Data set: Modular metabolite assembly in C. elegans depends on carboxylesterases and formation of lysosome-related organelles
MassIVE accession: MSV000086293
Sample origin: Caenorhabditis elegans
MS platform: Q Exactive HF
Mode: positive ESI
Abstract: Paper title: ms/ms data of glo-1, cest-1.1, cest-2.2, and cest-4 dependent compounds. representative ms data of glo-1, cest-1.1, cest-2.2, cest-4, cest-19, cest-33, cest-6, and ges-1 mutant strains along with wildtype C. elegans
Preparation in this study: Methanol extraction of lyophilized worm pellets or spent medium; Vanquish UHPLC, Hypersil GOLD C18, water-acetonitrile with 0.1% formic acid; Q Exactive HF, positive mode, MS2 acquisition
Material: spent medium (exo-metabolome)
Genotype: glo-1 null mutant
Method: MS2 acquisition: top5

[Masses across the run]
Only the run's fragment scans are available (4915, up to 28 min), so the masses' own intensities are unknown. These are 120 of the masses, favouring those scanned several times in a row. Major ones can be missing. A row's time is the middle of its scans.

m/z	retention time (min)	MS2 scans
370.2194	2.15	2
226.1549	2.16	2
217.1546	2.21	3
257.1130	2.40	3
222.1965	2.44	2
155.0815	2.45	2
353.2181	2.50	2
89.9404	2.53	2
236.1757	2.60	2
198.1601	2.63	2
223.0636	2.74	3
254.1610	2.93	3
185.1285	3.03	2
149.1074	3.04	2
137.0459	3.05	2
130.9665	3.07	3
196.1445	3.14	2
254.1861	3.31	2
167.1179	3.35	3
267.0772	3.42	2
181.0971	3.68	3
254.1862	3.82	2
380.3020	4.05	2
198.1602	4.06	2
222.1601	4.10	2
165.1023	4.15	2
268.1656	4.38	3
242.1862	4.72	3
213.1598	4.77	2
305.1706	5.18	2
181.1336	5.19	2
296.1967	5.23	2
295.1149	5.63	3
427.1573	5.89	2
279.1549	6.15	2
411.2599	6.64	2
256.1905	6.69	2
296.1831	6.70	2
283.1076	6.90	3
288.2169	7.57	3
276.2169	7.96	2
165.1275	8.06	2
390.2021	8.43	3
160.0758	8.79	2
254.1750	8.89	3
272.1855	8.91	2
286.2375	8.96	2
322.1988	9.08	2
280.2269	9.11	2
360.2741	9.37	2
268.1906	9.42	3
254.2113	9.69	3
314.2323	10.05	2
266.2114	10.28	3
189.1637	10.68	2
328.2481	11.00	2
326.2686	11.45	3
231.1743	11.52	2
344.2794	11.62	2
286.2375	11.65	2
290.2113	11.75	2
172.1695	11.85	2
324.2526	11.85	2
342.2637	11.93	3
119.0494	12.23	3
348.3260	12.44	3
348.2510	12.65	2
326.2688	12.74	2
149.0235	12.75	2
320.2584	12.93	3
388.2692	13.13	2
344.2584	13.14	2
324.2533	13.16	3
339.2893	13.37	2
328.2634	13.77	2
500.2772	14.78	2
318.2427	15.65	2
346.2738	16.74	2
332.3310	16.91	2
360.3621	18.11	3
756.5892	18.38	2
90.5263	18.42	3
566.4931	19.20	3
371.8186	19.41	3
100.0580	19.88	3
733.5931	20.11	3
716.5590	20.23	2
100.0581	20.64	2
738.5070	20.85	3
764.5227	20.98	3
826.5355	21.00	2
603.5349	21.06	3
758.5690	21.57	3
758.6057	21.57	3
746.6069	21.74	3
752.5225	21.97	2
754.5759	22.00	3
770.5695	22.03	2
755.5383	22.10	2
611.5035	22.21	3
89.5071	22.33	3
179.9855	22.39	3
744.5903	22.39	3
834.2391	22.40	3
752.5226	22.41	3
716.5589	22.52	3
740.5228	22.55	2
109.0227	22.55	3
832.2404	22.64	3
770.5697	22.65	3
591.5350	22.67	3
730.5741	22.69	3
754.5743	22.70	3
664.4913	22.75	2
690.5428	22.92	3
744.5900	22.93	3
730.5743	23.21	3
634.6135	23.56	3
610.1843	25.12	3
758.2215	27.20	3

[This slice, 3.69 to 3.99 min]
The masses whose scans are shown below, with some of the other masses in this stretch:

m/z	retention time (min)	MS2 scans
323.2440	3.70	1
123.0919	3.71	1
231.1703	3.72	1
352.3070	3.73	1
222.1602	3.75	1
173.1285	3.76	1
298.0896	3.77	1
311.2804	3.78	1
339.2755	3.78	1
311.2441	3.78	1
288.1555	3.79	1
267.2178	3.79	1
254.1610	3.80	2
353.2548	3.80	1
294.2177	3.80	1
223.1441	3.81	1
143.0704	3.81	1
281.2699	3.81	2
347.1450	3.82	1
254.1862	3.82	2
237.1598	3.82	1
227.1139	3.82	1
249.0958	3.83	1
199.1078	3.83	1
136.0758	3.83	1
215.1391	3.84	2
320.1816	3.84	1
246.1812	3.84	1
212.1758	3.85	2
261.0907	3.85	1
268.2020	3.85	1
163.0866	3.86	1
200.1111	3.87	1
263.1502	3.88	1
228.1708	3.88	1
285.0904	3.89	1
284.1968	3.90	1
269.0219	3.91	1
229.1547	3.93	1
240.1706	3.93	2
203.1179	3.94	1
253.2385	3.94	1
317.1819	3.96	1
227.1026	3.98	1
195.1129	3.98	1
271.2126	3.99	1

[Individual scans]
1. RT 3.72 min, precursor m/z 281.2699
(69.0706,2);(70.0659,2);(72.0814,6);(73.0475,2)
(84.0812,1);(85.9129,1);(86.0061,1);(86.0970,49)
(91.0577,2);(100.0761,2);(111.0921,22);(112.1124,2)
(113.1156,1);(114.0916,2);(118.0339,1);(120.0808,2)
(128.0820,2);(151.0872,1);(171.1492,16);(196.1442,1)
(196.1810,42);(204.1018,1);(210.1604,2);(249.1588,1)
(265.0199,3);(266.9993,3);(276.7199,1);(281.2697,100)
Small ions: 111.0921 C6H11N2+, 86.0970 C5H12N+, 72.0814 C4H10N+. Often a marker: 86.0970 (leucine or isoleucine immonium); isomers are possible.

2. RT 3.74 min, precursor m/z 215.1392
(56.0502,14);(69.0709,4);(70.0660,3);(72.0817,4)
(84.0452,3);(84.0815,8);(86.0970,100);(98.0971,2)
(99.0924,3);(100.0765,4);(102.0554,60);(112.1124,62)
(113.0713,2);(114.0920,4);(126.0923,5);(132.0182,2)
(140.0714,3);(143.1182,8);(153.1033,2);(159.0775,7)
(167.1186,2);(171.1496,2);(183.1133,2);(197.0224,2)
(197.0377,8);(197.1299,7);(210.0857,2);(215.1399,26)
C10H19N2O3+; most likely C10H18N2O3 as [M+H]+. No structure assigned.
Annotated peaks:
  56.0502 C3H6N+
  69.0709 C5H9+
  84.0815 C5H10N+
  86.0970 C5H12N+
  100.0765 C5H10NO+
  102.0554 C4H8NO2+
  112.1124 C7H14N+
  126.0923 C7H12NO+ loss of C3H7NO2
  143.1182 C7H15N2O+ loss of C3H4O2
  159.0775 C6H11N2O3+ loss of C4H8
  197.1299 C10H17N2O2+ loss of H2O
  215.1399 precursor

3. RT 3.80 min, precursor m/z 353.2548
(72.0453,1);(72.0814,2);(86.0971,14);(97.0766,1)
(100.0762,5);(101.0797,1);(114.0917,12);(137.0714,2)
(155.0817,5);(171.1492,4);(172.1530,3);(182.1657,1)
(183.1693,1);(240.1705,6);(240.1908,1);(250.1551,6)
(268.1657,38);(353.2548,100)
Small ions: 155.0817 C7H11N2O2+, 114.0917 C6H12NO+, 100.0762 C5H10NO+, 86.0971 C5H12N+. Often a marker: 86.0971 (leucine or isoleucine immonium); isomers are possible.

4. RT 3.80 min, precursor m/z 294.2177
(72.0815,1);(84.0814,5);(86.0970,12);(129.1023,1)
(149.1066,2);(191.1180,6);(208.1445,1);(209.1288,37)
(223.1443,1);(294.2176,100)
Tentative composition C16H28N3O2+.
Annotated peaks:
  84.0814 C5H10N+
  86.0970 C5H12N+
  191.1180 C11H15N2O+
  209.1288 C11H17N2O2+ loss of C5H11N
  294.2176 precursor

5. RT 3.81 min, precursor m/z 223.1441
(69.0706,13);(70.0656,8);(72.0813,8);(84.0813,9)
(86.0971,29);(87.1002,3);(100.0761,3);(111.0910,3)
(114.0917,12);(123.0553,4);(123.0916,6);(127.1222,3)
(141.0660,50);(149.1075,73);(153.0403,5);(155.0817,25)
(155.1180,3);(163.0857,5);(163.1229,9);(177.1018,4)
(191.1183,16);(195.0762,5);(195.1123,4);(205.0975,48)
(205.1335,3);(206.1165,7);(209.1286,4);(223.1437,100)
Ion formula C12H19N2O2+; adduct and structure open.
Annotated peaks:
  69.0706 C5H9+
  70.0656 C4H8N+
  72.0813 C4H10N+
  84.0813 C5H10N+
  86.0971 C5H12N+
  100.0761 C5H10NO+
  114.0917 C6H12NO+
  123.0553 C6H7N2O+
  123.0916 C7H11N2+
  141.0660 C6H9N2O2+ loss of C6H10
  149.1075 C9H13N2+ loss of C3H6O2
  155.0817 C7H11N2O2+ loss of C5H8
  155.1180 C8H15N2O+ loss of C4H4O
  163.1229 C10H15N2+ loss of C2H4O2
  191.1183 C11H15N2O+ loss of CH4O
  205.1335 C12H17N2O+ loss of H2O
  209.1286 C11H17N2O2+ loss of CH2
  223.1437 precursor

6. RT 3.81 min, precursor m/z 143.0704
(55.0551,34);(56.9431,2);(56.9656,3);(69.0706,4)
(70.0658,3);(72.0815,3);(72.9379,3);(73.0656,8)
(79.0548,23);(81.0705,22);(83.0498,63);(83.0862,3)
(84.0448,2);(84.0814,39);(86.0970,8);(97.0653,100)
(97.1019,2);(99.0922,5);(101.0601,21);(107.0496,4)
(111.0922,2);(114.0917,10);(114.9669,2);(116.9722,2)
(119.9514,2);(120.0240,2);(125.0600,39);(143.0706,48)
Mass differences fit H2O to 125.0600, CH2O2 to 97.0653, C2H4O2 to 83.0498, CH2O2 + H2O to 79.0548. Small ions: 125.0600 C7H9O2+, 101.0601 C5H9O2+, 97.0653 C6H9O+, 83.0498 C5H7O+, 81.0705 C6H9+, 79.0548 C6H7+, 73.0656 C4H9O+.

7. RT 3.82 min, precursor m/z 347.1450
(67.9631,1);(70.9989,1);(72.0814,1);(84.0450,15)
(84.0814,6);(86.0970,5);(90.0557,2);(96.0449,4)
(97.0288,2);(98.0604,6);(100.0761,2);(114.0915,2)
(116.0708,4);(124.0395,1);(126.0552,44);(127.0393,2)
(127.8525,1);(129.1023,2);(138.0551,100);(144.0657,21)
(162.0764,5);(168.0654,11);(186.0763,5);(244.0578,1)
Tentatively (NAM)-A, CC(=O)NC1C(O)OC(CO)C(O)C1OC(C)C(=O)NC(C)C(=O)O (C14H24N2O9, [M+H-H2O]+). Class: Organooxygen compounds.
Annotated peaks:
  84.0450 C4H6NO+
  84.0814 C5H10N+
  86.0970 C5H12N+
  98.0604 C5H8NO+
  116.0708 C5H10NO2+
  126.0552 C6H8NO2+
  138.0551 C7H8NO2+
  144.0657 C6H10NO3+
  162.0764 C6H12NO4+
  168.0654 C8H10NO3+
  186.0763 C8H12NO4+
Ranked candidates for C14H24N2O9 [M+H-H2O]+:
  (NAM)-A, CC(=O)NC1C(O)OC(CO)C(O)C1OC(C)C(=O)NC(C)C(=O)O 0.50
  something else 0.50

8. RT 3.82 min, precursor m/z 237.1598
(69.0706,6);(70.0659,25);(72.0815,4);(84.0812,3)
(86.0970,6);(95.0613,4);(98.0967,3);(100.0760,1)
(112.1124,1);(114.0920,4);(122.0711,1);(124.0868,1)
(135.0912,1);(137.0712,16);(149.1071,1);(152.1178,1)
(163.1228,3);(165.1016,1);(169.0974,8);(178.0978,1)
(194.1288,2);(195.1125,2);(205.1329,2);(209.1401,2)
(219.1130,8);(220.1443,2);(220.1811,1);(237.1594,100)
C13H21N2O2+; most likely C13H20N2O2 as [M+H]+. No structure assigned.
Annotated peaks:
  69.0706 C5H9+
  70.0659 C4H8N+
  72.0815 C4H10N+
  84.0812 C5H10N+
  86.0970 C5H12N+
  95.0613 C5H7N2+
  98.0967 C6H12N+
  100.0760 C5H10NO+
  112.1124 C7H14N+
  114.0920 C6H12NO+
  137.0712 C7H9N2O+
  149.1071 C9H13N2+ loss of C4H8O2
  163.1228 C10H15N2+ loss of C3H6O2
  169.0974 C8H13N2O2+ loss of C5H8
  237.1594 precursor

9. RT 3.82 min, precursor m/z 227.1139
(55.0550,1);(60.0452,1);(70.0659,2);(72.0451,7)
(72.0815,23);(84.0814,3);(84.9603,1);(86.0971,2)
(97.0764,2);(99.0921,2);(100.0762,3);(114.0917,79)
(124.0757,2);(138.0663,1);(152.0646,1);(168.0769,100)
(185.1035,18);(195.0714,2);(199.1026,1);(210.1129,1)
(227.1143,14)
C9H15N4O3+; most likely C9H14N4O3 as [M+H]+. No structure assigned.
Annotated peaks:
  72.0451 C3H6NO+
  72.0815 C4H10N+
  114.0917 C6H12NO+
  168.0769 C7H10N3O2+ loss of C2H5NO
  185.1035 C7H13N4O2+ loss of C2H2O
  227.1143 precursor

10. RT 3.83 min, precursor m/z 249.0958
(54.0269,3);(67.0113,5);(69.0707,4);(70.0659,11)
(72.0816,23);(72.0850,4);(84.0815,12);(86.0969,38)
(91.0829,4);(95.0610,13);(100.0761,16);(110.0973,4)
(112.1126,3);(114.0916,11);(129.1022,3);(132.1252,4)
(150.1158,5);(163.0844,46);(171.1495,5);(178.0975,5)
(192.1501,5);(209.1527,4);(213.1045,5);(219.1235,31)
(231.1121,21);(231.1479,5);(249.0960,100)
Appears at about the same time as scan 9, and together they fit one molecule, C9H14N4O3, as [M+H]+ there and [M+Na]+ here. So this ion is probably C9H14N4NaO3+.
Annotated peaks:
  69.0707 C5H9+
  70.0659 C4H8N+
  72.0816 C4H10N+
  84.0815 C5H10N+
  86.0969 C5H12N+
  95.0610 C5H7N2+
  100.0761 C5H10NO+
  110.0973 C7H12N+
  112.1126 C7H14N+
  114.0916 C6H12NO+
  129.1022 C6H13N2O+
  163.0844 C7H12N2NaO+ loss of C2H2N2O2
  178.0975 C9H12N3O+ loss of H2NNaO2
  249.0960 precursor
Ranked candidates for C9H14N4O3 [M+Na]+:
  Nimorazole, O=[N+]([O-])c1cncn1CCN1CCOCC1 0.26
  something else 0.74

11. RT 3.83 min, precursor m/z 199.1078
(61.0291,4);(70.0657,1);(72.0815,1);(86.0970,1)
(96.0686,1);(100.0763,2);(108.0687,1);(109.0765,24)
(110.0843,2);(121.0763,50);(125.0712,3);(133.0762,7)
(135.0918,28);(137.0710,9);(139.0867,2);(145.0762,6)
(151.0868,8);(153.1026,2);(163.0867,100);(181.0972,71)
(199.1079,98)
C9H15N2O3+; most likely C9H14N2O3 as [M+H]+. No structure assigned. Class: Diazines.
Annotated peaks:
  61.0291 C2H5O2+
  109.0765 C6H9N2+ loss of C3H6O3
  121.0763 C7H9N2+ loss of C2H6O3
  133.0762 C8H9N2+
  135.0918 C8H11N2+ loss of CH2O2 + H2O
  137.0710 C7H9N2O+ loss of C2H6O2
  145.0762 C9H9N2+ loss of 3 H2O
  151.0868 C8H11N2O+ loss of CH4O2
  163.0867 C9H11N2O+ loss of 2 H2O
  181.0972 C9H13N2O2+ loss of H2O
  199.1079 precursor
Ranked candidates for C9H14N2O3 [M+H]+:
  2-Methyl-3-(2',3',4'-trihydroxybutyl)pyrazine, Cc1nccnc1CC(O)C(O)CO 0.14
  4-(6-methylpyrazin-2-yl)butane-1,2,3-triol, Cc1cncc(CC(O)C(O)CO)n1 0.14
  something else 0.72

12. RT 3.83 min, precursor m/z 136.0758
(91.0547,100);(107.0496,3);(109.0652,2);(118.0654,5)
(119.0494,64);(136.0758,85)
Ion formula C8H10NO+; adduct and structure open.
Annotated peaks:
  91.0547 C7H7+ loss of CH3NO
  118.0654 C8H8N+ loss of H2O
  119.0494 C8H7O+ loss of NH3
  136.0758 precursor

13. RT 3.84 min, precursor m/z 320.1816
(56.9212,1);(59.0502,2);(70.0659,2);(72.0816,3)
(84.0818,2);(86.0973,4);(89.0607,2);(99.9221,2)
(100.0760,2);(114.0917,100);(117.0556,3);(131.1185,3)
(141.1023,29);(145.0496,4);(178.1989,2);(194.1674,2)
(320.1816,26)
Small ions: 114.0917 C6H12NO+. Ranked ion formulas (unconfirmed): C13H26N3O6+ 0.17.

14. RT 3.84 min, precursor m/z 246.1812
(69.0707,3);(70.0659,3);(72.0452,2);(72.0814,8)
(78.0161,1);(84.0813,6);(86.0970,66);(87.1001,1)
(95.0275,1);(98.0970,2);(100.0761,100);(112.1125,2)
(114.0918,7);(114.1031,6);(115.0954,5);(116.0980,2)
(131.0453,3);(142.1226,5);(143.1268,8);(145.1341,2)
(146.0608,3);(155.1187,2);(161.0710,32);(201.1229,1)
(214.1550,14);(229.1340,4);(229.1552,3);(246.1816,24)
Tentative composition C11H24N3O3+.
Annotated peaks:
  72.0814 C4H10N+
  84.0813 C5H10N+
  86.0970 C5H12N+
  100.0761 C5H10NO+
  114.0918 C6H12NO+
  114.1031 C5H12N3+
  142.1226 C8H16NO+
  214.1550 C10H20N3O2+ loss of CH4O
  246.1816 precursor

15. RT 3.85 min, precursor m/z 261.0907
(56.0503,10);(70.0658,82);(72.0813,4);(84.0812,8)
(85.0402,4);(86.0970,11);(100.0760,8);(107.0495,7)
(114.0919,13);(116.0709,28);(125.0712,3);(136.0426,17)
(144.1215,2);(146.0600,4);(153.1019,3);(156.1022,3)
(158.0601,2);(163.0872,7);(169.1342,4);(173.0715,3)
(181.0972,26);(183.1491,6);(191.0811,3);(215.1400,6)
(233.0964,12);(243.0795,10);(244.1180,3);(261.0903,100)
C10H17N2O4S+; most likely C10H16N2O4S as [M+H]+. No structure assigned. Class: Carboxylic acids and derivatives.
Annotated peaks:
  56.0503 C3H6N+
  70.0658 C4H8N+
  72.0813 C4H10N+
  84.0812 C5H10N+
  85.0402 C3H5N2O+
  86.0970 C5H12N+
  100.0760 C5H10NO+
  107.0495 C7H7O+
  114.0919 C6H12NO+
  116.0709 C5H10NO2+
  136.0426 C4H10NO2S+
  146.0600 C9H8NO+
  153.1019 C8H13N2O+
  163.0872 C9H11N2O+
  169.1342 C9H17N2O+ loss of CO3S
  181.0972 C9H13N2O2+ loss of CH4O2S
  233.0964 C9H17N2O3S+ loss of CO
  261.0903 precursor

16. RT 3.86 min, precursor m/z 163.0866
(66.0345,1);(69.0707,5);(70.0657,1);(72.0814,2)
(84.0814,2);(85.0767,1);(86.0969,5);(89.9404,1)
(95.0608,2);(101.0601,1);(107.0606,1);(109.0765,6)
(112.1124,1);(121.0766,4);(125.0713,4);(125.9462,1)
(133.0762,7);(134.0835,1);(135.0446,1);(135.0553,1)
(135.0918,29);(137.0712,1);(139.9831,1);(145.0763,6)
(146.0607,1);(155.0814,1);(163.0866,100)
Appears at about the same time as scan 11, and together they fit one molecule, C9H14N2O3, as [M+H]+ there and [M+H-2H2O]+ here. That would make the ion C9H11N2O+.
Annotated peaks:
  69.0707 C5H9+ loss of C4H2N2O
  70.0657 C4H8N+ loss of C5H3NO
  95.0608 C5H7N2+ loss of C4H4O
  109.0765 C6H9N2+ loss of C3H2O
  121.0766 C7H9N2+ loss of C2H2O
  125.0713 C6H9N2O+ loss of C3H2
  133.0762 C8H9N2+ loss of CH2O
  135.0918 C8H11N2+ loss of CO
  145.0763 C9H9N2+ loss of H2O
  163.0866 precursor

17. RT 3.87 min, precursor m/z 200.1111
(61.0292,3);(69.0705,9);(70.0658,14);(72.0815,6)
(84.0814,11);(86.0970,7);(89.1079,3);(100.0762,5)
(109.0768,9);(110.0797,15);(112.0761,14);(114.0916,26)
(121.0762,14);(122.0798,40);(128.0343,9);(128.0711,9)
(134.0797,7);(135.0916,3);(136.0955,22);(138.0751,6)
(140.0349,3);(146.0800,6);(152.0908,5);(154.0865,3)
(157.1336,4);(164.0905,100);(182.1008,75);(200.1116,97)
Ion formula C9H15N2O3+; adduct and structure open. What was isolated is the M+1 isotope of that ion.

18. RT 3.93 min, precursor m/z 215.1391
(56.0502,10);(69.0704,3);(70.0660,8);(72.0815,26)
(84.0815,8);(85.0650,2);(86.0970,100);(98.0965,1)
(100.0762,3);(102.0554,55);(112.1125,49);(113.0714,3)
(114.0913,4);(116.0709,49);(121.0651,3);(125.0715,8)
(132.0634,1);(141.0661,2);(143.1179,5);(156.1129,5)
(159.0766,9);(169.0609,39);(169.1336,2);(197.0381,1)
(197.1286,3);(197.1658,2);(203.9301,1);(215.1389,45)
C10H19N2O3+; most likely C10H18N2O3 as [M+H]+. No structure assigned. Class: Carboxylic acids and derivatives.
Annotated peaks:
  56.0502 C3H6N+
  70.0660 C4H8N+
  72.0815 C4H10N+
  84.0815 C5H10N+
  86.0970 C5H12N+
  102.0554 C4H8NO2+
  112.1125 C7H14N+
  116.0709 C5H10NO2+ loss of C5H9NO
  125.0715 C6H9N2O+ loss of C4H10O2
  143.1179 C7H15N2O+ loss of C3H4O2
  159.0766 C6H11N2O3+ loss of C4H8
  215.1389 precursor

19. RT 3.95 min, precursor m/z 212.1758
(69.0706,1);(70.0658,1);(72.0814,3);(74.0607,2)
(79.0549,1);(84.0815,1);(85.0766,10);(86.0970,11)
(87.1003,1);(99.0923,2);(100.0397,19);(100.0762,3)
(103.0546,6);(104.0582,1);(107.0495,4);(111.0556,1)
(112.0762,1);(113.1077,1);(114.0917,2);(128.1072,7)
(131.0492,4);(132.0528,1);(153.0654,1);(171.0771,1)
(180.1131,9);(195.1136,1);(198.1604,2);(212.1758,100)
Ion formula C11H22N3O+; adduct and structure open. Another ion of the same compound would help confirm this.
Annotated peaks:
  69.0706 C5H9+
  72.0814 C4H10N+
  74.0607 C3H8NO+
  79.0549 C6H7+
  84.0815 C5H10N+
  85.0766 C4H9N2+
  86.0970 C5H12N+
  99.0923 C5H11N2+
  100.0762 C5H10NO+
  103.0546 C8H7+
  107.0495 C7H7O+
  111.0556 C5H7N2O+
  113.1077 C6H13N2+ loss of C5H9NO
  114.0917 C6H12NO+ loss of C5H10N2
  128.1072 C7H14NO+ loss of C4H8N2
  198.1604 C10H20N3O+ loss of CH2
  212.1758 precursor

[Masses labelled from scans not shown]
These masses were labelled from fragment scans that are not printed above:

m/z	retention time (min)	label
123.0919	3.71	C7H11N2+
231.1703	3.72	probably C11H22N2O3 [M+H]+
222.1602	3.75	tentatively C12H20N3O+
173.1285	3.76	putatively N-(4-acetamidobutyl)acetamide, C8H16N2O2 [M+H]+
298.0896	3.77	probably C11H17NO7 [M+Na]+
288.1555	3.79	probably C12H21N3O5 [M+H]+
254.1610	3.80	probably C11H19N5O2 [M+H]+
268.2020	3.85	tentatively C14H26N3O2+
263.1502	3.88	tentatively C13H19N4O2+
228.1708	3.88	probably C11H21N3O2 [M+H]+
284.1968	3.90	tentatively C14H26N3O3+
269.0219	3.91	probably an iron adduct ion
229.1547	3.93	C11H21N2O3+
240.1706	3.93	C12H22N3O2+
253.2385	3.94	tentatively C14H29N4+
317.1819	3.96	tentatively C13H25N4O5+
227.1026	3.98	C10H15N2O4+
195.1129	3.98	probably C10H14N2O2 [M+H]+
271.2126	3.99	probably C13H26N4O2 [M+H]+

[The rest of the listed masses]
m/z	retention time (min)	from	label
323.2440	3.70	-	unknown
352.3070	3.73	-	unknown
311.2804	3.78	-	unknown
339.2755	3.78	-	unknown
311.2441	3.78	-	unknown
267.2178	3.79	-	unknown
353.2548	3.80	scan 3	unknown
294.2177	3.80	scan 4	tentatively C16H28N3O2+
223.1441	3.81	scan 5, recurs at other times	C12H19N2O2+ (perhaps background, or a peak's tail)
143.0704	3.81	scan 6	unknown
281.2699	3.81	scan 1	unknown
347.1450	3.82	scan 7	tentatively (NAM)-A, C14H24N2O9 [M+H-H2O]+
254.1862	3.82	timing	probably [M+NH4]+ of the molecule that gives 237.1598 (C13H20N2O2)
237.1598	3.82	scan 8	probably C13H20N2O2 [M+H]+
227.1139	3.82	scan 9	probably C9H14N4O3 [M+H]+
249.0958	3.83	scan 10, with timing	probably [M+Na]+ of the molecule that gives 227.1139 (C9H14N4O3)
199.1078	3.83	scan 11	probably C9H14N2O3 [M+H]+
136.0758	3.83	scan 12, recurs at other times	C8H10NO+ (perhaps background, or a peak's tail)
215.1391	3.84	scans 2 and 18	probably C10H18N2O3 [M+H]+
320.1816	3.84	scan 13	unknown
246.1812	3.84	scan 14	tentatively C11H24N3O3+
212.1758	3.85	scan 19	probably C11H22N3O+
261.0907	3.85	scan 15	probably C10H16N2O4S [M+H]+
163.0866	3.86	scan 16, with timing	probably [M+H-2H2O]+ of the molecule that gives 199.1078 (C9H14N2O3)
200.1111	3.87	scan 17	perhaps an isotope peak of C9H15N2O3+
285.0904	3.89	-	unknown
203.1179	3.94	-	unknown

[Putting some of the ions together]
- At 3.82 min, 2 masses probably come from one molecule, C13H20N2O2: 237.1598 [M+H]+ and 254.1862 [M+NH4]+.
- At 3.82 min, 2 masses probably come from one molecule, C9H14N4O3: 227.1139 [M+H]+ and 249.0958 [M+Na]+.
- At 3.83 min, 2 masses probably come from one molecule, C9H14N2O3: 199.1078 [M+H]+ and 163.0866 [M+H-2H2O]+.